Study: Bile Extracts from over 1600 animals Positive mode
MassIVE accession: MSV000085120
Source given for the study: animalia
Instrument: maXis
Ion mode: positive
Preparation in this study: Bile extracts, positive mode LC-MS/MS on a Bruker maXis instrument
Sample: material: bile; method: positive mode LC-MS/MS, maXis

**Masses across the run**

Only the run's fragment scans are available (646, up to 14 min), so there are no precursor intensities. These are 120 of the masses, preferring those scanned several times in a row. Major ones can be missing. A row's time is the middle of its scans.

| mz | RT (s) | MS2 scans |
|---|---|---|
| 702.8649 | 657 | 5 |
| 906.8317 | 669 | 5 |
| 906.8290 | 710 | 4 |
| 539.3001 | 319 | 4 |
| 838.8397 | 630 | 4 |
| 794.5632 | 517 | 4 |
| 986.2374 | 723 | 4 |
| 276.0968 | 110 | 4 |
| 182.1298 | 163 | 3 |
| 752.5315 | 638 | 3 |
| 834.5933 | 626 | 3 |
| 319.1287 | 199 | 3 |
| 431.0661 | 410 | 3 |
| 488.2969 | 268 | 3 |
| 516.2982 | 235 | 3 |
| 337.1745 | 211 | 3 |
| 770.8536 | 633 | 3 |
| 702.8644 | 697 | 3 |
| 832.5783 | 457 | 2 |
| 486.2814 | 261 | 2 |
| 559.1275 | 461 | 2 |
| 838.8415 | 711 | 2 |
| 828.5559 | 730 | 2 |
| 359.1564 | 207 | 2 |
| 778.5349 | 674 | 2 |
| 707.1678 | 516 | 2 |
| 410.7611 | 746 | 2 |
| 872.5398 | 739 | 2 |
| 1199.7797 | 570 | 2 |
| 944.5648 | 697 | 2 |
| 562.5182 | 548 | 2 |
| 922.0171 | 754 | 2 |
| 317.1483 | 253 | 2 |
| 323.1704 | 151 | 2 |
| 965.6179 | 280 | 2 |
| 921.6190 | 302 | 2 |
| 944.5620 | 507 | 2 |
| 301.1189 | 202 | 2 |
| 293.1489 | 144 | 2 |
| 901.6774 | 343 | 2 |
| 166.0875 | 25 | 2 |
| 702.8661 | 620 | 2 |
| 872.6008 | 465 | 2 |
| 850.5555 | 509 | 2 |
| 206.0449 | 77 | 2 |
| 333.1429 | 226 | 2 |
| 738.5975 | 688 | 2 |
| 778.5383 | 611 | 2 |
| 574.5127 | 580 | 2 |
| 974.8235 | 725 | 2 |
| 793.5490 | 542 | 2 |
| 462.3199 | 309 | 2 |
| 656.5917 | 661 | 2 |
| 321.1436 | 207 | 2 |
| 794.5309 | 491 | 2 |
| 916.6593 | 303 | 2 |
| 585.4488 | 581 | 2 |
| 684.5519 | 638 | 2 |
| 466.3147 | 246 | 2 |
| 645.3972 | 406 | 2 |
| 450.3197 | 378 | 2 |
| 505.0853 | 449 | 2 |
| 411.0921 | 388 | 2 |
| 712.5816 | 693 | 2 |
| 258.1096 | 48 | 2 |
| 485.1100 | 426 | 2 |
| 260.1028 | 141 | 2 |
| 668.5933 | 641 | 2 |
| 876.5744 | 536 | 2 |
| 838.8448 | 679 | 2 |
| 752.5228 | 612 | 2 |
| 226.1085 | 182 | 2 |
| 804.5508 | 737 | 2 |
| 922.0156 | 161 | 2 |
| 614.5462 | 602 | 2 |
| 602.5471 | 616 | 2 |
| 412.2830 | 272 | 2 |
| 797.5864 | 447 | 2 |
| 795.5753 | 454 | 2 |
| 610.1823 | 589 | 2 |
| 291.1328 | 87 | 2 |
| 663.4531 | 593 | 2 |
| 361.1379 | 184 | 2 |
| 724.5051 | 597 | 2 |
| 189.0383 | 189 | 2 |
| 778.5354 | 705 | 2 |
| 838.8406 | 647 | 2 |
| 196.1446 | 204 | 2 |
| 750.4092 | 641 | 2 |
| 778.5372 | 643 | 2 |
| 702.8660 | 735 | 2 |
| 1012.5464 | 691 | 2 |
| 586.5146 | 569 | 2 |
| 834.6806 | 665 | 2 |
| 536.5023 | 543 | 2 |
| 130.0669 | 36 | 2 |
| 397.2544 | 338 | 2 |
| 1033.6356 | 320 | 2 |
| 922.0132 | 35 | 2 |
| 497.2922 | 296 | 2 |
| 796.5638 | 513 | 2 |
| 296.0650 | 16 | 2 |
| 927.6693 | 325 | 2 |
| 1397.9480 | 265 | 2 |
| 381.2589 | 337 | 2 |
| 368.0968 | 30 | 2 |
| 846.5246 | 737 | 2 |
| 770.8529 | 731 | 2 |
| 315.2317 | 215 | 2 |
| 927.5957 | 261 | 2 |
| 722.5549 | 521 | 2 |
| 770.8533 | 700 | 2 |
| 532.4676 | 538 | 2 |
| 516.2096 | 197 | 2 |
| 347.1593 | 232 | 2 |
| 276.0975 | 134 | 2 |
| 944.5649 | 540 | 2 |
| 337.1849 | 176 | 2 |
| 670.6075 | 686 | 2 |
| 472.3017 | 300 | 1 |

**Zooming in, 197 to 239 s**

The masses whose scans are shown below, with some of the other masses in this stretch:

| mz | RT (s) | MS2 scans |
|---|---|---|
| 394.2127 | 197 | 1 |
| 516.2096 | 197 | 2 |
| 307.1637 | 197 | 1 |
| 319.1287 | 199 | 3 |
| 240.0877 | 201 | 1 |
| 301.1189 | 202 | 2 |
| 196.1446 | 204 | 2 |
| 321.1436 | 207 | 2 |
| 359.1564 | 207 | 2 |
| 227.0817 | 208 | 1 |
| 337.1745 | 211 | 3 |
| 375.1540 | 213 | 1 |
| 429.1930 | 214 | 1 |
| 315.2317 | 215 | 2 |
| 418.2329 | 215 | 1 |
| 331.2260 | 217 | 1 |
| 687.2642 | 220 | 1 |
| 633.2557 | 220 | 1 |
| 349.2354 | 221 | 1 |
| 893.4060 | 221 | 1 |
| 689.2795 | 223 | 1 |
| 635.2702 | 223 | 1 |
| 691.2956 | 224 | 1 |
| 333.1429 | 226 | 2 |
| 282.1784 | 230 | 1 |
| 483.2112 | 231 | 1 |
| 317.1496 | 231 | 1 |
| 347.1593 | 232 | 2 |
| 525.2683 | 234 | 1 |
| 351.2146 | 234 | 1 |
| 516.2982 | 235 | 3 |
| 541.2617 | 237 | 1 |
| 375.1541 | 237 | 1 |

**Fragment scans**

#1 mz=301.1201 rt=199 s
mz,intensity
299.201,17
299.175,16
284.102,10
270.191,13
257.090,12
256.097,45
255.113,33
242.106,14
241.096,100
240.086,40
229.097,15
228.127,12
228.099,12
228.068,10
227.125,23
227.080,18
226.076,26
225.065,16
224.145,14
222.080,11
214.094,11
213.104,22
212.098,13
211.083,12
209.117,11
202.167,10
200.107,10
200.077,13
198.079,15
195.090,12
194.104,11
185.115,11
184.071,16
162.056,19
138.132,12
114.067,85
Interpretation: Tentative composition C16H17N2O4+. A better scan would help confirm this. (p = 0.83).
Peaks: m/z 162.056 C9H8NO2+ loss of C7H9NO2 | m/z 200.107 C13H14NO+ loss of C3H3NO3 | m/z 213.104 C13H13N2O+ loss of C3H4O3 | m/z 225.065 C13H9N2O2+ loss of C3H8O2 | m/z 227.080 C13H11N2O2+ loss of C3H6O2 | m/z 229.097 C13H13N2O2+ loss of C3H4O2 | m/z 241.096 C14H13N2O2+ loss of C2H4O2 | m/z 255.113 C15H15N2O2+ loss of CH2O2 | m/z 256.097 C15H14NO3+ loss of CH3NO
Candidates for C16H16N2O4 [M+H]+, with the chance of each: C=CC1=C(C)C(=CC2=NC(=O)C(CCC(=O)O)=C2C)NC1=O, p=0.11 | CCc1cc(=O)n(C)c2c1C(=O)C1=C(NC(O)C=C1C)C2=O, p=0.03 | something else, p=0.86

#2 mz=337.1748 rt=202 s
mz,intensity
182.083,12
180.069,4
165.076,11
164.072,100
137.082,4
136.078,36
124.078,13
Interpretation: Tentative composition C17H25N2O5+. (p = 0.54).
Peaks: m/z 164.072 C9H10NO2+ loss of C8H15NO3

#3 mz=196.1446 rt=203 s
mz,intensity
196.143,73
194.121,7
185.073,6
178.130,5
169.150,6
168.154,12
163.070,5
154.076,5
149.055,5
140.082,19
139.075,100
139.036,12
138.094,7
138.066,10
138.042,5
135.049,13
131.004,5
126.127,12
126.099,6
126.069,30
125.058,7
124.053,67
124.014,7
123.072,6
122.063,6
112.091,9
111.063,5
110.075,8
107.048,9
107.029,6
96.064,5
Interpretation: Ion C10H18N3O+, likely [M+H]+ of C10H17N3O; structure open. A better scan would help confirm this. (p = 0.76).
Peaks: m/z 126.127 C8H16N+ loss of C2H2N2O | m/z 138.066 C6H8N3O+ loss of C4H10 | m/z 140.082 C6H10N3O+ loss of C4H8 | m/z 196.143 C10H18N3O+ precursor

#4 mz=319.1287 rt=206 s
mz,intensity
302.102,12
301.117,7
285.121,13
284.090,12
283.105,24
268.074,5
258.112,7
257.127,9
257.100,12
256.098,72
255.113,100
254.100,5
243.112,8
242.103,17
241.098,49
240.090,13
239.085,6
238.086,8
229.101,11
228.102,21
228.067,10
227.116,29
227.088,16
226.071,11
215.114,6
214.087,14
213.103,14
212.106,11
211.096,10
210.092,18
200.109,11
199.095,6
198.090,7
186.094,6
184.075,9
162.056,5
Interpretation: Ion C16H19N2O5+, likely [M+H]+ of C16H18N2O5; structure open. (p = 0.90).
Peaks: m/z 162.056 C9H8NO2+ loss of C7H11NO3 | m/z 184.075 C12H10NO+ loss of C4H9NO4 | m/z 198.090 C13H12NO+ loss of C3H7NO4 | m/z 210.092 C14H12NO+ loss of C2H7NO4 | m/z 211.096 C11H15O4+ loss of C5H4N2O | m/z 212.106 C14H14NO+ loss of C2H5NO4 | m/z 213.103 C13H13N2O+ loss of C3H6O4 | m/z 214.087 C13H12NO2+ loss of C3H7NO3 | m/z 226.071 C10H12NO5+ loss of C6H7N | m/z 228.067 C13H10NO3+ loss of C3H9NO2 | m/z 228.102 C14H14NO2+ loss of C2H5NO3 | m/z 238.086 C15H12NO2+ | m/z 241.098 C14H13N2O2+ loss of C2H6O3 | m/z 243.112 C14H15N2O2+ loss of C2H4O3 | m/z 254.100 C12H16NO5+ loss of C4H3N | m/z 255.113 C15H15N2O2+ loss of CH2O2 + H2O | m/z 256.098 C15H14NO3+ loss of CH5NO2 | m/z 258.112 C15H16NO3+ loss of CH3NO2 | m/z 283.105 C16H15N2O3+ loss of 2 H2O | m/z 284.090 C16H14NO4+ loss of H2O + NH3 | m/z 301.117 C16H17N2O4+ loss of H2O | m/z 302.102 C16H16NO5+ loss of NH3

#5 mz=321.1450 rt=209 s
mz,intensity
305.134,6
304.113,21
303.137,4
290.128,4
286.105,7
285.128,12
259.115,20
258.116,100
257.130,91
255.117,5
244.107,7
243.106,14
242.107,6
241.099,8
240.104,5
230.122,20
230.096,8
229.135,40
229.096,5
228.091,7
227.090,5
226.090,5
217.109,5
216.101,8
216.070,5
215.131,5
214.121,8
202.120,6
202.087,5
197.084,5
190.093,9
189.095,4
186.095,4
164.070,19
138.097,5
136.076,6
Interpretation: Ion C16H21N2O5+, likely [M+H]+ of C16H20N2O5; structure open. Some main peaks are unassigned, so the spectrum may be mixed.

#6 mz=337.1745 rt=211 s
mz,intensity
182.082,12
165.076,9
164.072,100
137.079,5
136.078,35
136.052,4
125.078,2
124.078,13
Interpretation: Tentative composition C17H25N2O5+. (p = 0.54).
Peaks: m/z 164.072 C9H10NO2+ loss of C8H15NO3 | m/z 182.082 C9H12NO3+ loss of C8H13NO2

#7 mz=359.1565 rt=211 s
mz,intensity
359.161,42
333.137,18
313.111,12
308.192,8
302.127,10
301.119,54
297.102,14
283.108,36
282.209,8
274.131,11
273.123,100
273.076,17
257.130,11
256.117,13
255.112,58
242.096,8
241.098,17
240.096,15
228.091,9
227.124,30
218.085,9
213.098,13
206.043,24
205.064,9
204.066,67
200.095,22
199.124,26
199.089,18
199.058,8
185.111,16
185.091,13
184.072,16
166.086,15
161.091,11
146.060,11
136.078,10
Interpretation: Mass differences fit C6H10O4 to 213.098.

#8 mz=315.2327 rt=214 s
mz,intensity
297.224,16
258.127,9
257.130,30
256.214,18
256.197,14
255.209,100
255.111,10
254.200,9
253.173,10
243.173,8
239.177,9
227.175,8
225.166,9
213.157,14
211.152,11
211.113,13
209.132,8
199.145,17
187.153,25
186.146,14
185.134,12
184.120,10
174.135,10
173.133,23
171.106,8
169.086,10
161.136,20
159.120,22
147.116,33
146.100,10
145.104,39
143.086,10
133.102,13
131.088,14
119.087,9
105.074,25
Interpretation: Tentative composition C21H31O2+. A better scan would help confirm this. Some main peaks are unassigned, so the spectrum may be mixed.

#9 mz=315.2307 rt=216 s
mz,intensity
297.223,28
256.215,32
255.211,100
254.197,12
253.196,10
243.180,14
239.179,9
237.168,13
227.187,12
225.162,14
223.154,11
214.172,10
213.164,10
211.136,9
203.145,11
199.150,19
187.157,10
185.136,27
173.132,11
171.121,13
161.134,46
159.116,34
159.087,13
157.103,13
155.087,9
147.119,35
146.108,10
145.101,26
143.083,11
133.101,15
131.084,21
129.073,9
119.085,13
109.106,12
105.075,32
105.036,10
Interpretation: Tentative composition C21H31O2+. Possibly formed in the source. (p = 0.54).
Peaks: m/z 119.085 C9H11+ loss of C12H20O2 | m/z 133.101 C10H13+ loss of C11H18O2 | m/z 145.101 C11H13+ loss of C10H18O2 | m/z 155.087 C12H11+ loss of C9H20O2 | m/z 157.103 C12H13+ loss of C9H18O2 | m/z 159.116 C12H15+ loss of C9H16O2 | m/z 161.134 C12H17+ loss of C9H14O2 | m/z 173.132 C13H17+ loss of C8H14O2 | m/z 199.150 C15H19+ loss of C6H12O2 | m/z 213.164 C16H21+ loss of C5H10O2 | m/z 239.179 C18H23+ loss of C3H8O2 | m/z 253.196 C19H25+ loss of C2H6O2 | m/z 255.211 C19H27+ loss of C2H4O2 | m/z 297.223 C21H29O+ loss of H2O

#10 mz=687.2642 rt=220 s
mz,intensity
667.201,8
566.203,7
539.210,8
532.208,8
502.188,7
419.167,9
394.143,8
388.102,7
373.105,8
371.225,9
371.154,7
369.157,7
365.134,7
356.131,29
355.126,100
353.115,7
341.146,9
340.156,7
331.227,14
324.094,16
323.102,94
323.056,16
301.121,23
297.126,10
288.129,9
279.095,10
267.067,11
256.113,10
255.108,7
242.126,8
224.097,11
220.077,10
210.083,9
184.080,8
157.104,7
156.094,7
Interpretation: Tentative composition C34H40N4NaO10+. Another ion of the same compound would help confirm this. (p = 0.67).
Peaks: m/z 220.077 C15H10NO+ | m/z 288.129 C9H22NO9+ | m/z 340.156 C20H22NO4+

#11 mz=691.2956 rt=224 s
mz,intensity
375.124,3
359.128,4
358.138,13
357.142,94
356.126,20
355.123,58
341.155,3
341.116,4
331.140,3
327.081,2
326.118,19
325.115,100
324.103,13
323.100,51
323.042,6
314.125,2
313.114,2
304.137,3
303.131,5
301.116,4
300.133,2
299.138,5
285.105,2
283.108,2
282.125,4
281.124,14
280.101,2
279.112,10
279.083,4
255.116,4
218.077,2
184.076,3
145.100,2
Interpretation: Tentative composition C34H44N4NaO10+. Another ion of the same compound would help confirm this. (p = 0.64)

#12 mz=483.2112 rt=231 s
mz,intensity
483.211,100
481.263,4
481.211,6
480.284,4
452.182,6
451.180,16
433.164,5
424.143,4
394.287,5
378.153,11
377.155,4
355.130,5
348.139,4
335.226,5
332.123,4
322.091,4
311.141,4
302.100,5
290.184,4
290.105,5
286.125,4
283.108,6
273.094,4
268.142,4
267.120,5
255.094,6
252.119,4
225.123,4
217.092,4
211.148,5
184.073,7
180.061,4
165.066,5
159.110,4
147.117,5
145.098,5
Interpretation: Formula candidates: C26H31N2O7+, score 0.10. Mass differences fit C3H9N to 424.143, C12H20O10 to 159.110.

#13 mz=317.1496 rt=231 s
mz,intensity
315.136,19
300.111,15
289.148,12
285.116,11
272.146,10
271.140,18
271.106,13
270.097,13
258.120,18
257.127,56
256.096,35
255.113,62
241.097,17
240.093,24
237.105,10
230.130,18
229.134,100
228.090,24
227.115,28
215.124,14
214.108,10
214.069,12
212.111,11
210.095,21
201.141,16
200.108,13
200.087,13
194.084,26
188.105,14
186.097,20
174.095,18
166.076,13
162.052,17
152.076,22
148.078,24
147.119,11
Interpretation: Tentative composition C17H21N2O4+. (p = 0.54).
Peaks: m/z 200.108 C13H14NO+ loss of C4H7NO3 | m/z 214.108 C10H16NO4+ loss of C7H5N | m/z 229.134 C14H17N2O+ loss of C3H4O3 | m/z 241.097 C14H13N2O2+ loss of C3H8O2 | m/z 255.113 C15H15N2O2+ loss of C2H6O2 | m/z 256.096 C15H14NO3+ loss of C2H7NO | m/z 257.127 C15H17N2O2+ loss of C2H4O2 | m/z 271.106 C15H15N2O3+ loss of C2H6O

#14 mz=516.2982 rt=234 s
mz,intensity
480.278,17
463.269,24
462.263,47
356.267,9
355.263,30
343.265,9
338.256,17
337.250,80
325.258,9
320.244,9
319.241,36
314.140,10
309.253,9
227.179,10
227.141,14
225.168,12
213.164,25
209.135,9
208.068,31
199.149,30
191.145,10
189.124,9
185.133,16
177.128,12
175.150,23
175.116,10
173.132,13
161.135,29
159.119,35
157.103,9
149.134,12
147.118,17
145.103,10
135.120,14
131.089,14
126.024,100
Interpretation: Composition C26H46NO7S+; not identified further. (p = 1.00). Class: Steroids and steroid derivatives.
Peaks: m/z 131.089 C7H15S+ | m/z 145.103 C8H17S+ | m/z 147.118 C11H15+ | m/z 149.134 C11H17+ | m/z 159.119 C9H19S+ | m/z 161.135 C9H21S+ | m/z 173.132 C13H17+ | m/z 175.116 C9H19OS+ | m/z 175.150 C13H19+ | m/z 177.128 C12H17O+ | m/z 185.133 C14H17+ | m/z 191.145 C10H23OS+ | m/z 199.149 C15H19+ | m/z 213.164 C16H21+ | m/z 225.168 C14H25S+ | m/z 227.179 C17H23+ | m/z 319.241 C24H31+ | m/z 325.258 C20H37OS+ loss of C6H9NO6 | m/z 337.250 C24H33O+ | m/z 355.263 C24H35O2+ | m/z 480.278 C26H42NO5S+ loss of 2 H2O

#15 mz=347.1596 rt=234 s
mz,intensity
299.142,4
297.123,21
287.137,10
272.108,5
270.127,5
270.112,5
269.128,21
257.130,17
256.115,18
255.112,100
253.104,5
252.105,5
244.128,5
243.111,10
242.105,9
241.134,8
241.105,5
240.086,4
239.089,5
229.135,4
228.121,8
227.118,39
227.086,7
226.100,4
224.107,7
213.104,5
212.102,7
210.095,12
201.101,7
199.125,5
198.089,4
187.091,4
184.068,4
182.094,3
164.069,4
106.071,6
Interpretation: Ion C18H23N2O5+, likely [M+H]+ of C18H22N2O5; structure open. A better scan would help confirm this. (p = 0.74).
Peaks: m/z 213.104 C13H13N2O+ loss of C5H10O4 | m/z 224.107 C15H14NO+ loss of C3H9NO4 | m/z 227.118 C14H15N2O+ loss of C4H8O4 | m/z 241.134 C15H17N2O+ loss of C3H6O4 | m/z 243.111 C14H15N2O2+ loss of C4H8O3 | m/z 255.112 C15H15N2O2+ loss of C3H8O3 | m/z 257.130 C15H17N2O2+ loss of C3H6O3 | m/z 269.128 C16H17N2O2+ loss of C2H6O3 | m/z 270.112 C16H16NO3+ loss of C2H7NO2 | m/z 287.137 C16H19N2O3+ loss of C2H4O2 | m/z 297.123 C17H17N2O3+

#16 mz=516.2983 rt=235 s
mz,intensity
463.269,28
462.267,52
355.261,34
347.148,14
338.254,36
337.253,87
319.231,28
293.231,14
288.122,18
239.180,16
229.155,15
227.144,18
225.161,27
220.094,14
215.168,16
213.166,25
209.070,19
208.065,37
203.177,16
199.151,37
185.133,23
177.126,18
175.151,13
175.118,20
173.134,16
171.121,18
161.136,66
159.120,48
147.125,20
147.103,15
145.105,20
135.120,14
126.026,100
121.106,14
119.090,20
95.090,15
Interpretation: Composition C26H46NO7S+; not identified further. (p = 0.99). Class: Steroids and steroid derivatives.
Peaks: m/z 119.090 C6H15S+ | m/z 145.105 C8H17S+ | m/z 147.103 C7H15O3+ | m/z 159.120 C9H19S+ | m/z 161.136 C9H21S+ | m/z 171.121 C10H19S+ | m/z 173.134 C13H17+ | m/z 175.151 C10H23S+ | m/z 185.133 C14H17+ | m/z 199.151 C12H23S+ | m/z 208.065 C7H14NO4S+ | m/z 213.166 C13H25S+ | m/z 227.144 C16H19O+ | m/z 239.180 C18H23+ | m/z 319.231 C17H35O3S+ loss of C9H11NO4 | m/z 337.253 C24H33O+ | m/z 355.261 C24H35O2+ | m/z 462.267 C26H40NO4S+ loss of 3 H2O | m/z 463.269 C23H43O7S+ loss of C3H3N

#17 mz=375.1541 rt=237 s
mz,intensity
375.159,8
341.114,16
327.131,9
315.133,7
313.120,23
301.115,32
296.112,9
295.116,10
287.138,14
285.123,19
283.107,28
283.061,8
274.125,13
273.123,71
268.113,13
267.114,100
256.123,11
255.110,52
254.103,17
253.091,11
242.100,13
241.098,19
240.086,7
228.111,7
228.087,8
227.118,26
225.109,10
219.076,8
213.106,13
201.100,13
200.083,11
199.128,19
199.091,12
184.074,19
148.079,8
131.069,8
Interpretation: Tentative composition C19H23N2O6+. (p = 0.52).
Peaks: m/z 131.069 C6H11O3+ | m/z 199.091 C5H15N2O6+ loss of C14H8 | m/z 219.076 C11H11N2O3+ loss of C8H12O3 | m/z 225.109 C7H17N2O6+ loss of C12H6 | m/z 227.118 C14H15N2O+ loss of C5H8O5 | m/z 228.087 C10H14NO5+ loss of C9H9NO | m/z 240.086 C11H14NO5+ loss of C8H9NO | m/z 241.098 C14H13N2O2+ loss of C5H10O4 | m/z 242.100 C11H16NO5+ loss of C8H7NO | m/z 254.103 C12H16NO5+ loss of C7H7NO | m/z 267.114 C16H15N2O2+ loss of C3H8O4 | m/z 273.123 C15H17N2O3+ loss of C4H6O3 | m/z 283.061 C16H11O5+ | m/z 283.107 C16H15N2O3+ loss of C3H8O3 | m/z 285.123 C16H17N2O3+ loss of C3H6O3 | m/z 287.138 C16H19N2O3+ loss of C3H4O3 | m/z 295.116 C15H19O6+ loss of C4H4N2 | m/z 296.112 C14H18NO6+ loss of C5H5N | m/z 313.120 C17H17N2O4+ loss of C2H6O2 | m/z 315.133 C17H19N2O4+ loss of C2H4O2 | m/z 341.114 C18H17N2O5+ | m/z 375.159 C19H23N2O6+ precursor
Candidates for C19H22N2O6 [M+H]+, with the chance of each: CCOC(=O)C1=C(C)NC(C)=C(C(=O)OCC)C1c1ccccc1[N+](=O)[O-], p=0.16 | something else, p=0.84

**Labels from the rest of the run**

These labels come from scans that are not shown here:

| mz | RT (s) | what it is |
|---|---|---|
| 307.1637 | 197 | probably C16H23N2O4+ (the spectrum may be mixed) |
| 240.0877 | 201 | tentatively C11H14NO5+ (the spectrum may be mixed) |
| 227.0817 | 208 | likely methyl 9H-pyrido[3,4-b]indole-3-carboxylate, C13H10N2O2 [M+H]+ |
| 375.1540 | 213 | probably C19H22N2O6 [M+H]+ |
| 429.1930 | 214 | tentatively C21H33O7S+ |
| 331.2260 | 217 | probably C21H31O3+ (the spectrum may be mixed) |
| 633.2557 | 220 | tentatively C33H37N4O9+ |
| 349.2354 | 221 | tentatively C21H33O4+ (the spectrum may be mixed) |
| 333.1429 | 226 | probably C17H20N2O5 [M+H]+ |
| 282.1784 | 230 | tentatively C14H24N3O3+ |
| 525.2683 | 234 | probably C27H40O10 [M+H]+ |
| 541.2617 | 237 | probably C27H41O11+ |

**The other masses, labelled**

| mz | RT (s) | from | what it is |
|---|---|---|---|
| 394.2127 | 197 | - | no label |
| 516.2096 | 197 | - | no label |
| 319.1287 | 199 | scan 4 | probably C16H18N2O5 [M+H]+ |
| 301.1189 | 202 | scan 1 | tentatively C16H17N2O4+ |
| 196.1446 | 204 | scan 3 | probably C10H17N3O [M+H]+ |
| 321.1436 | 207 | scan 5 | probably C16H20N2O5 [M+H]+ (the spectrum may be mixed) |
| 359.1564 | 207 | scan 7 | no label |
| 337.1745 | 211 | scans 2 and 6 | tentatively C17H25N2O5+ |
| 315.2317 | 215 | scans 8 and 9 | tentatively C21H31O2+ (the spectrum may be mixed) |
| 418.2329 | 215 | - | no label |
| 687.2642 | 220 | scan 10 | tentatively C34H40N4NaO10+ |
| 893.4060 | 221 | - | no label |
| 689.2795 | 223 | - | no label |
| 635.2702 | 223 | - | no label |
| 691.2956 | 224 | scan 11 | tentatively C34H44N4NaO10+ |
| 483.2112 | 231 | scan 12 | no label |
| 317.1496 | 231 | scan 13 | tentatively C17H21N2O4+ |
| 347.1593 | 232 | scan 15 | probably C18H22N2O5 [M+H]+ |
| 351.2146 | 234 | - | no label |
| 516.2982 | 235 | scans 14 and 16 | C26H46NO7S+ |
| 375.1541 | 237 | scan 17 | tentatively C19H23N2O6+ |